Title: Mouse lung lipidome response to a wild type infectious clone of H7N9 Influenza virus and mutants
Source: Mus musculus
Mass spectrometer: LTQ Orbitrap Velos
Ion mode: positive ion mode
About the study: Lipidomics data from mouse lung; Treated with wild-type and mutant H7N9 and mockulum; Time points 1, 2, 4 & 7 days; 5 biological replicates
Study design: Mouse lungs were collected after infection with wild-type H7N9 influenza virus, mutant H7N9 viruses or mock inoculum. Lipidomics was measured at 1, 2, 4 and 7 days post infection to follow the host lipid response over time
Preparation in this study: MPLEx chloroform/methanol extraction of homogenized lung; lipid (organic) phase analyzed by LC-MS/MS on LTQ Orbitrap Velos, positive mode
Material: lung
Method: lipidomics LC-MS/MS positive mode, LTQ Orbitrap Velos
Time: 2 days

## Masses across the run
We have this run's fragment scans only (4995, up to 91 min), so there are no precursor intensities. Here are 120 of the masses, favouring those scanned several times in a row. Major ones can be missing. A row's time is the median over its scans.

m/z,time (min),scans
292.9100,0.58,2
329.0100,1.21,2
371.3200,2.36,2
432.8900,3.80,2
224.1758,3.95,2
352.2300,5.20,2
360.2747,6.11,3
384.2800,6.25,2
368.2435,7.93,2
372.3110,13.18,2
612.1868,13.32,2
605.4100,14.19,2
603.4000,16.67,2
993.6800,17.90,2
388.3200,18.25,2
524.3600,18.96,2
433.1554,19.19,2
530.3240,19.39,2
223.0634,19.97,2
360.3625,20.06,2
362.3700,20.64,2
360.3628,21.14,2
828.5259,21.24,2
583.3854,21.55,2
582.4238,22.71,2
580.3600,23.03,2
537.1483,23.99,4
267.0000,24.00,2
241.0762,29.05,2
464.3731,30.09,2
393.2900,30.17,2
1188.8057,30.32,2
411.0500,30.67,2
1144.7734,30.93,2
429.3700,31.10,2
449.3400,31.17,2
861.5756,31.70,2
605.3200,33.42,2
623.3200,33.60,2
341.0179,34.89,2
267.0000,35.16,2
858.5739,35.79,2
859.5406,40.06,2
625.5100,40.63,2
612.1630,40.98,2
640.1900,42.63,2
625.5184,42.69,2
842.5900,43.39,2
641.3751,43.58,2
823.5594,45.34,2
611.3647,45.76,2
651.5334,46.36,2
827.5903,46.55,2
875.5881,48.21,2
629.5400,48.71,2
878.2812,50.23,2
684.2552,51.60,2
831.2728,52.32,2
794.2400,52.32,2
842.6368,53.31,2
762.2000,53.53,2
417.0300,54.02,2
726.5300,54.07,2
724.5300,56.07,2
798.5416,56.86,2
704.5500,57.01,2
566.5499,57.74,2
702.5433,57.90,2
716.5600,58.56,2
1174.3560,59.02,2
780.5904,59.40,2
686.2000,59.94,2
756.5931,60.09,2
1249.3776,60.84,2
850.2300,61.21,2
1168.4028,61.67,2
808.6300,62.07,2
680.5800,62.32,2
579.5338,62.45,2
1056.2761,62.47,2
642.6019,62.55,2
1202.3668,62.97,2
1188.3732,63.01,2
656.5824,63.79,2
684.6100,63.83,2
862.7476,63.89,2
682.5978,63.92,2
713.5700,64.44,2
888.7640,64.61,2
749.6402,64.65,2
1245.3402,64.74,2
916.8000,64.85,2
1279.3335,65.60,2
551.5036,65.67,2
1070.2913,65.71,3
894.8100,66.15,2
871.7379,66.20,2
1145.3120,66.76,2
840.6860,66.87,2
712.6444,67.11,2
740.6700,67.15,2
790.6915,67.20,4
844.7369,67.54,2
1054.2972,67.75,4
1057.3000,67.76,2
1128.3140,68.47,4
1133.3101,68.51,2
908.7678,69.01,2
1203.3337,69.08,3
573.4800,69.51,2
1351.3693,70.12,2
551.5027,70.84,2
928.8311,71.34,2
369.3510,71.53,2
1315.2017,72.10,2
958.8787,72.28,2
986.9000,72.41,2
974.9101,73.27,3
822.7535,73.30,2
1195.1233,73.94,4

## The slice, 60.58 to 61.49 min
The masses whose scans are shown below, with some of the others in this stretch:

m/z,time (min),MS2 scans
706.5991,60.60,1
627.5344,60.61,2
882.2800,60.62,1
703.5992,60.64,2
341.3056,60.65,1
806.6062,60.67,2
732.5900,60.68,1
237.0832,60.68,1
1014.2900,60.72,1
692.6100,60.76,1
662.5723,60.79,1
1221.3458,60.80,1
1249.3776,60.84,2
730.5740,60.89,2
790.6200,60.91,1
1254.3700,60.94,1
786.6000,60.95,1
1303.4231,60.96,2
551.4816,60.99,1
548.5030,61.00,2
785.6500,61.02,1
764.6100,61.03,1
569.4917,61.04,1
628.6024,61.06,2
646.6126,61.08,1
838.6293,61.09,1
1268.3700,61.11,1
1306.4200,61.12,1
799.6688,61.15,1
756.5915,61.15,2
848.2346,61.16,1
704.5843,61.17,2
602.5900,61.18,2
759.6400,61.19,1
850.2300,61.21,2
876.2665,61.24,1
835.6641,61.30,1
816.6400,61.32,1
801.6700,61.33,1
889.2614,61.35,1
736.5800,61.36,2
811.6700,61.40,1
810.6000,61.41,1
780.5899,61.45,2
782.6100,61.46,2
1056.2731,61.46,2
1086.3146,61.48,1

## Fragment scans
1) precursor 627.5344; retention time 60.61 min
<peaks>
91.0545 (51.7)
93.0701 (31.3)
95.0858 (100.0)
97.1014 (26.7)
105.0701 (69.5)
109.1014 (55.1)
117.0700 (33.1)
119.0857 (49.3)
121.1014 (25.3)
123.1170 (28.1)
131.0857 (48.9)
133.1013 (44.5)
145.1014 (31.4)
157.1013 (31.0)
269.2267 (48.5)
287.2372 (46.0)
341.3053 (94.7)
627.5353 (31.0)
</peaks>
Tentative composition C41H71O4+.
Peaks: m/z 91.0545 C7H7+; m/z 93.0701 C7H9+; m/z 95.0858 C7H11+; m/z 97.1014 C7H13+; m/z 105.0701 C8H9+; m/z 109.1014 C8H13+; m/z 117.0700 C9H9+; m/z 119.0857 C9H11+; m/z 121.1014 C9H13+; m/z 123.1170 C9H15+; m/z 131.0857 C10H11+; m/z 133.1013 C10H13+; m/z 145.1014 C11H13+; m/z 157.1013 C12H13+; m/z 269.2267 C20H29+; m/z 287.2372 C20H31O+; m/z 341.3053 C21H41O3+; m/z 627.5353 C41H71O4+ (precursor)

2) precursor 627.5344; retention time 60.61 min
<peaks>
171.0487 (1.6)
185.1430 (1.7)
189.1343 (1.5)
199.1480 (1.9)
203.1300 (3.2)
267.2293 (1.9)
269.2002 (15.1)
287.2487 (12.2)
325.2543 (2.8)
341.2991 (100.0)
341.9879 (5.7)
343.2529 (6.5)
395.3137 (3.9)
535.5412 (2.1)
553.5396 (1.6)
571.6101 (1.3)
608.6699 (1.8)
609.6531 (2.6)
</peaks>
Tentative composition C41H71O4+. A better scan would help confirm this. Some main peaks are unassigned, so the spectrum may be mixed.

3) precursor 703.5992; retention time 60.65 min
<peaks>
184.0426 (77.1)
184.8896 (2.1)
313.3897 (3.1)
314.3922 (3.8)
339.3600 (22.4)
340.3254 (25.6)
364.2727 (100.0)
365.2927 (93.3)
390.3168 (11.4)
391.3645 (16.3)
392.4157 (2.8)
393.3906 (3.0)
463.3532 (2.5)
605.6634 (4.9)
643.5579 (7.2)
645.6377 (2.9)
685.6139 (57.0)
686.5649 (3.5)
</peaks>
Tentative composition C43H79N2O5+. This ion alone may not settle the call.

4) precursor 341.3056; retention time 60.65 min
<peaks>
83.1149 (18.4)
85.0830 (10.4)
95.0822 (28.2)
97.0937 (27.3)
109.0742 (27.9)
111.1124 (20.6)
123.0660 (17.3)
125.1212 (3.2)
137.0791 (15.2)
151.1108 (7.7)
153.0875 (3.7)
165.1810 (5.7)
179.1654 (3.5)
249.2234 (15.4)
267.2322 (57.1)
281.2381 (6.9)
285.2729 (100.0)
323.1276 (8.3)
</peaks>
Tentative composition C21H41O3+. A better scan would help confirm this. Some main peaks are unassigned, so the spectrum may be mixed.

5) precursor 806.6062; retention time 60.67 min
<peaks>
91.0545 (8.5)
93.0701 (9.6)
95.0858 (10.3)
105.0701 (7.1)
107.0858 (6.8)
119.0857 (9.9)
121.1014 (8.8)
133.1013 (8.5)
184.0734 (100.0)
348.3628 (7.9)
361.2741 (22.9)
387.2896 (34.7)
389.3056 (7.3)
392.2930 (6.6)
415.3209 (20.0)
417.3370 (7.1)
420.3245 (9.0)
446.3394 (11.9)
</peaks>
Tentative composition C47H85NO7P+. Confidence 0.69.
Peaks: m/z 91.0545 C7H7+; m/z 93.0701 C7H9+; m/z 95.0858 C7H11+; m/z 105.0701 C8H9+; m/z 107.0858 C8H11+; m/z 119.0857 C9H11+; m/z 121.1014 C9H13+; m/z 133.1013 C10H13+; m/z 184.0734 C5H15NO4P+; m/z 348.3628 C24H46N+; m/z 361.2741 C23H37O3+; m/z 387.2896 C25H39O3+; m/z 389.3056 C25H41O3+; m/z 392.2930 C20H43NO4P+; m/z 415.3209 C27H43O3+; m/z 417.3370 C27H45O3+; m/z 420.3245 C22H47NO4P+; m/z 446.3394 C24H49NO4P+

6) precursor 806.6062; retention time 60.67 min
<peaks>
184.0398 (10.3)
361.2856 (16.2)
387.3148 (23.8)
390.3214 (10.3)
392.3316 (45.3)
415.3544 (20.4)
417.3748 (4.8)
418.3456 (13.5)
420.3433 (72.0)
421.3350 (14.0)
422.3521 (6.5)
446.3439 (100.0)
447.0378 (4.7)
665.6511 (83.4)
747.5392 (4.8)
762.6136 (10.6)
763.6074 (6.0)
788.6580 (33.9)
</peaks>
Tentative composition C47H85NO7P+. A better scan would help confirm this.

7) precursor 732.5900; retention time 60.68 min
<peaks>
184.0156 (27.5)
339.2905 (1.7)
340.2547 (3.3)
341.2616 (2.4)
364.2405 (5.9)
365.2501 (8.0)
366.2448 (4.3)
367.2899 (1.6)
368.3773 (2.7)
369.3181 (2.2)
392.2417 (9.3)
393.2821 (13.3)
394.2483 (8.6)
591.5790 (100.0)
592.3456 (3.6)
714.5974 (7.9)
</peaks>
Tentative composition C41H83NO7P+.

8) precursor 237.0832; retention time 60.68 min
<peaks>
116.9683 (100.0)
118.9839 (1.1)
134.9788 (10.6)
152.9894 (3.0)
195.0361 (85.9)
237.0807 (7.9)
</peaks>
Reads as inorganic or metal-containing ion. Confidence 0.93.

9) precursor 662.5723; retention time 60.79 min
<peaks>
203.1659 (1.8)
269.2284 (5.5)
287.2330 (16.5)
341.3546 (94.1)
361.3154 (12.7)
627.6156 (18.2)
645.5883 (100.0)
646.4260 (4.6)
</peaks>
Tentative composition C41H76NO5+. A better scan would help confirm this. Some main peaks are unassigned, so the spectrum may be mixed.

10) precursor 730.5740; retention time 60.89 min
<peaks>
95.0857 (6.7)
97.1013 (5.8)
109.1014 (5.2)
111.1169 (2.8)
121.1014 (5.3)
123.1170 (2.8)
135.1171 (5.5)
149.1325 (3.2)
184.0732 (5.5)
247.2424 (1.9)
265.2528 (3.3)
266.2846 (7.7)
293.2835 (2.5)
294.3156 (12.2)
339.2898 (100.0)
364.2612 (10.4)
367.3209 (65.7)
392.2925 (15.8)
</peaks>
The ion is C41H81NO7P+. Confidence 0.99. Likely class: Glycerophospholipids.
Peaks: m/z 95.0857 C7H11+; m/z 97.1013 C7H13+; m/z 109.1014 C8H13+; m/z 121.1014 C9H13+; m/z 135.1171 C10H15+; m/z 184.0732 C5H15NO4P+; m/z 266.2846 C18H36N+; m/z 294.3156 C20H40N+; m/z 339.2898 C21H39O3+; m/z 364.2612 C18H39NO4P+; m/z 367.3209 C23H43O3+; m/z 392.2925 C20H43NO4P+

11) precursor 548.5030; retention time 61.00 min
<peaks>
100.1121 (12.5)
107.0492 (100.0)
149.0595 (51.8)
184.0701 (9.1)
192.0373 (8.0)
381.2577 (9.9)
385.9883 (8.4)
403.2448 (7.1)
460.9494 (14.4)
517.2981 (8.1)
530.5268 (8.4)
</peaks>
[M+NH4]+ of C35H62O3; probably Irganox 1076, CCCCCCCCCCCCCCCCCCOC(=O)CCc1cc(C(C)(C)C)c(O)c(C(C)(C)C)c1 or a near isomer. Confidence 0.78. Likely class: Fatty Acyls. A better scan would help confirm this.
Peaks: m/z 107.0492 C7H7O+; m/z 149.0595 C9H9O2+

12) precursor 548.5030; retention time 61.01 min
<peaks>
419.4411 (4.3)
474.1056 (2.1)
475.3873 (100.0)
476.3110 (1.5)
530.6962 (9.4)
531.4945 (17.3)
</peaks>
Tentative composition C35H66NO3+. A better scan would help confirm this. Some main peaks are unassigned, so the spectrum may be mixed.

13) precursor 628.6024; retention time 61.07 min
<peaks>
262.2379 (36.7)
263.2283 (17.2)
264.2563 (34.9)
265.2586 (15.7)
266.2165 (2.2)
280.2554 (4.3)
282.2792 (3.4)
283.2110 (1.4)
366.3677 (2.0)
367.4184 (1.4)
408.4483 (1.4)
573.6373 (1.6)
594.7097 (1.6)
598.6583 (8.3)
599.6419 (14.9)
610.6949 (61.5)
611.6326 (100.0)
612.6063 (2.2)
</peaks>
The ion is C42H78NO2+. A better scan would help confirm this. Some main peaks are unassigned, so the spectrum may be mixed.

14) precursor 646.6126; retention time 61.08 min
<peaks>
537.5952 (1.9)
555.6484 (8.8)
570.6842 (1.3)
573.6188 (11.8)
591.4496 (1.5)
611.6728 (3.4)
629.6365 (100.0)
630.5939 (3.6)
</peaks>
Reads as inorganic or metal-containing ion. Confidence 0.80.

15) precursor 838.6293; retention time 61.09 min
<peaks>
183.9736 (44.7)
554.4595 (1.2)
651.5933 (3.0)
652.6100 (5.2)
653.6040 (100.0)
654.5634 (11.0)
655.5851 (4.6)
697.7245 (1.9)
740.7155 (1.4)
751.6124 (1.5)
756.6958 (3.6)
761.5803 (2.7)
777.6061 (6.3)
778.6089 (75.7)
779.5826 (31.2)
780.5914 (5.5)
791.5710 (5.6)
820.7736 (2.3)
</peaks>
Tentatively the lipid PC 38:1 (C46H90NO8P, [M+Na]+). This ion alone may not settle the call. Confidence 0.55.
Peaks: m/z 778.6089 C44H86NNaO6P+

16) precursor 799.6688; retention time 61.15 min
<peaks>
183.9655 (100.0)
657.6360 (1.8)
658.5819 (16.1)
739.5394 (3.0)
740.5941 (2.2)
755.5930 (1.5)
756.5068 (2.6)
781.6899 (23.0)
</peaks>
The ion is C46H92N2O6P+. A better scan would help confirm this.

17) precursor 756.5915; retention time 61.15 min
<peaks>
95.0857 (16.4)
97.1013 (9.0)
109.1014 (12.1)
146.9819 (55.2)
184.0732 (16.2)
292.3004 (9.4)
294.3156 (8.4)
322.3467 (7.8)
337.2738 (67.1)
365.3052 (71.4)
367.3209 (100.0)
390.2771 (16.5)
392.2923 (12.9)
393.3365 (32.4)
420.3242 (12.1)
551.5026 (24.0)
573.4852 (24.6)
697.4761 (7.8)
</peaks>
Tentative composition C43H83NO7P+. Confidence 0.69.
Peaks: m/z 95.0857 C7H11+; m/z 97.1013 C7H13+; m/z 109.1014 C8H13+; m/z 184.0732 C5H15NO4P+; m/z 292.3004 C20H38N+; m/z 294.3156 C20H40N+; m/z 322.3467 C22H44N+; m/z 337.2738 C21H37O3+; m/z 365.3052 C23H41O3+; m/z 367.3209 C23H43O3+; m/z 390.2771 C20H41NO4P+; m/z 392.2923 C20H43NO4P+; m/z 393.3365 C25H45O3+; m/z 420.3242 C22H47NO4P+; m/z 551.5026 C35H67O4+

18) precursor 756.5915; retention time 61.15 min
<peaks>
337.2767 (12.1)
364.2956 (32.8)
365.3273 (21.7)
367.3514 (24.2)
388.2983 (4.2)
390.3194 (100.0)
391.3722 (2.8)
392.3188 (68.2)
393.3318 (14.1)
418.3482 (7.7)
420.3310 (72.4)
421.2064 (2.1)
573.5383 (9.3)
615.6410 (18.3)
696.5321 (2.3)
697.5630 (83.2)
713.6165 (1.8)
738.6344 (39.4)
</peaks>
Tentative composition C43H83NO7P+. A better scan would help confirm this.

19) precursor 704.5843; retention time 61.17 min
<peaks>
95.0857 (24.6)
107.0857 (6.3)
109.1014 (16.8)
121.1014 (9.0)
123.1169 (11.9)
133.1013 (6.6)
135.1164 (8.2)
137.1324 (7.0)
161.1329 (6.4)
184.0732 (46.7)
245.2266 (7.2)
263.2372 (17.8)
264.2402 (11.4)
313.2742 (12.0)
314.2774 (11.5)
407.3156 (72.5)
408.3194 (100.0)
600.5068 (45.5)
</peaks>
By mass alone: 161.1329 C12H17+, 137.1324 C10H17+, 135.1164 C10H15+, 133.1013 C10H13+, 123.1169 C9H15+, 121.1014 C9H13+, 109.1014 C8H13+, 107.0857 C8H11+, 95.0857 C7H11+.

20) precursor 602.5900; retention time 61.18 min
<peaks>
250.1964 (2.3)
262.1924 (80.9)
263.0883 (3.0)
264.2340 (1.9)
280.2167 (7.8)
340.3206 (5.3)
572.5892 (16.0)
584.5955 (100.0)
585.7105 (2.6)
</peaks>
The ion is C40H76NO2+. A better scan would help confirm this. Some main peaks are unassigned, so the spectrum may be mixed.

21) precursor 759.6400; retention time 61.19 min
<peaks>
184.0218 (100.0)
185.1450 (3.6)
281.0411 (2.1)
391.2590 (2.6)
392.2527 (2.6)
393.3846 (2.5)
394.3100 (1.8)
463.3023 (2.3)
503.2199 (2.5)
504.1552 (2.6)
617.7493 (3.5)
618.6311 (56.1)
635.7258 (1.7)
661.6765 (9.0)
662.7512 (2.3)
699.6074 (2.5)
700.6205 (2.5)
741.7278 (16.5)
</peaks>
Tentative composition C43H88N2O6P+. A better scan would help confirm this. Some main peaks are unassigned, so the spectrum may be mixed.

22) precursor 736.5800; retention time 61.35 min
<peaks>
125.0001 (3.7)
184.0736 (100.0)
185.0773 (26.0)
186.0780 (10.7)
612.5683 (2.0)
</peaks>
Tentatively the lipid PC O-32:0;O (C40H82NO8P, [M+H]+). Confidence 0.83.
Peaks: m/z 184.0736 C5H15NO4P+

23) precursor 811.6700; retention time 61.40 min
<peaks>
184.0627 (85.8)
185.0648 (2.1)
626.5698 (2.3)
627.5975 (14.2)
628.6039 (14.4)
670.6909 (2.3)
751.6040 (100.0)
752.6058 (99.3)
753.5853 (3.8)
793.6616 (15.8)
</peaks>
Tentative composition C47H92N2O6P+. Confidence 0.65.
Peaks: m/z 184.0627 C11H8N2O+•; m/z 628.6039 C42H78NO2+; m/z 751.6040 C45H84O6P+; m/z 752.6058 C45H85O6P+•; m/z 793.6616 C47H90N2O5P+

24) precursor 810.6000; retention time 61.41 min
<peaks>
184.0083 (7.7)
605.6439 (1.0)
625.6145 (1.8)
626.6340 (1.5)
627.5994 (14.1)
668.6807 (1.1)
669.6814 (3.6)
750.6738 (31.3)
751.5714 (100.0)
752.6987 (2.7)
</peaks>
Tentative composition C46H85NO8P+. Some main peaks are unassigned, so the spectrum may be mixed.

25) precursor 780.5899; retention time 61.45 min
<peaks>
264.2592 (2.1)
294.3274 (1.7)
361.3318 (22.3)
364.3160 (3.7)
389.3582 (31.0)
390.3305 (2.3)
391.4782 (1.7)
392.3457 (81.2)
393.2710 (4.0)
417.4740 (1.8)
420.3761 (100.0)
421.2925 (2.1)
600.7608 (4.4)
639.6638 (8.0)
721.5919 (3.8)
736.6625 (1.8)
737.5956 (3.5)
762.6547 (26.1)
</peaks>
Tentative composition C45H83NO7P+. Confidence 0.70. Likely class: Glycerophospholipids.
Peaks: m/z 361.3318 C21H45O4+

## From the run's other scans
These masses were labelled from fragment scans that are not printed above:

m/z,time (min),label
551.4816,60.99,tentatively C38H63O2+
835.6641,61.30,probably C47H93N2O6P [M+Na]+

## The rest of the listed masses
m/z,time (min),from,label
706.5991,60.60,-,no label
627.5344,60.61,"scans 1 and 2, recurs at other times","tentatively C41H71O4+ (perhaps background, or a peak's tail)"
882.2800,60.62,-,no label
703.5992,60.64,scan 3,tentatively C43H79N2O5+
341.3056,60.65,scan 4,tentatively C21H41O3+ (the spectrum may be mixed)
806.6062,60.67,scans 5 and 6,tentatively C47H85NO7P+
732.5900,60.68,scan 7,tentatively C41H83NO7P+
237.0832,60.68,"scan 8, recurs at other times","probably an inorganic or metal-containing ion (perhaps background, or a peak's tail)"
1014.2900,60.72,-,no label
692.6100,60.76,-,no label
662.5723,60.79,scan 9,tentatively C41H76NO5+ (the spectrum may be mixed)
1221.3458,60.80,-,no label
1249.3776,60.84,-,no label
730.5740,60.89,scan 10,C41H81NO7P+
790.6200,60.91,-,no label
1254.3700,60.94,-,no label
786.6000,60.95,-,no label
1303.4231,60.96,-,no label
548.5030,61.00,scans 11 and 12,"likely Irganox 1076 or an isomer, C35H62O3 [M+NH4]+, usually a lab contaminant"
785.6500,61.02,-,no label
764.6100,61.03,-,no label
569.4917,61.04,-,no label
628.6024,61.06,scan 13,probably C42H78NO2+ (the spectrum may be mixed)
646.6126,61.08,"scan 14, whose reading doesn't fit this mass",no label
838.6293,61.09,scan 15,"tentatively PC 38:1, C46H90NO8P [M+Na]+"
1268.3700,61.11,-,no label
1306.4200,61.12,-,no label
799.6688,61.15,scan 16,probably C46H92N2O6P+
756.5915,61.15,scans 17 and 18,tentatively C43H83NO7P+
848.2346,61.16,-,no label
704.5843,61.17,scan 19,no label
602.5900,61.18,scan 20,probably C40H76NO2+ (the spectrum may be mixed)
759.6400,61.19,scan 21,tentatively C43H88N2O6P+ (the spectrum may be mixed)
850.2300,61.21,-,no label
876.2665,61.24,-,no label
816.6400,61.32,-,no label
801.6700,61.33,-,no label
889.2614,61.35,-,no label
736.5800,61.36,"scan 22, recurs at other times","tentatively PC O-32:0;O, C40H82NO8P [M+H]+ (perhaps background, or a peak's tail)"
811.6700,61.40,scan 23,tentatively C47H92N2O6P+
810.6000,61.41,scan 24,tentatively C46H85NO8P+ (the spectrum may be mixed)
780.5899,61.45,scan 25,tentatively C45H83NO7P+
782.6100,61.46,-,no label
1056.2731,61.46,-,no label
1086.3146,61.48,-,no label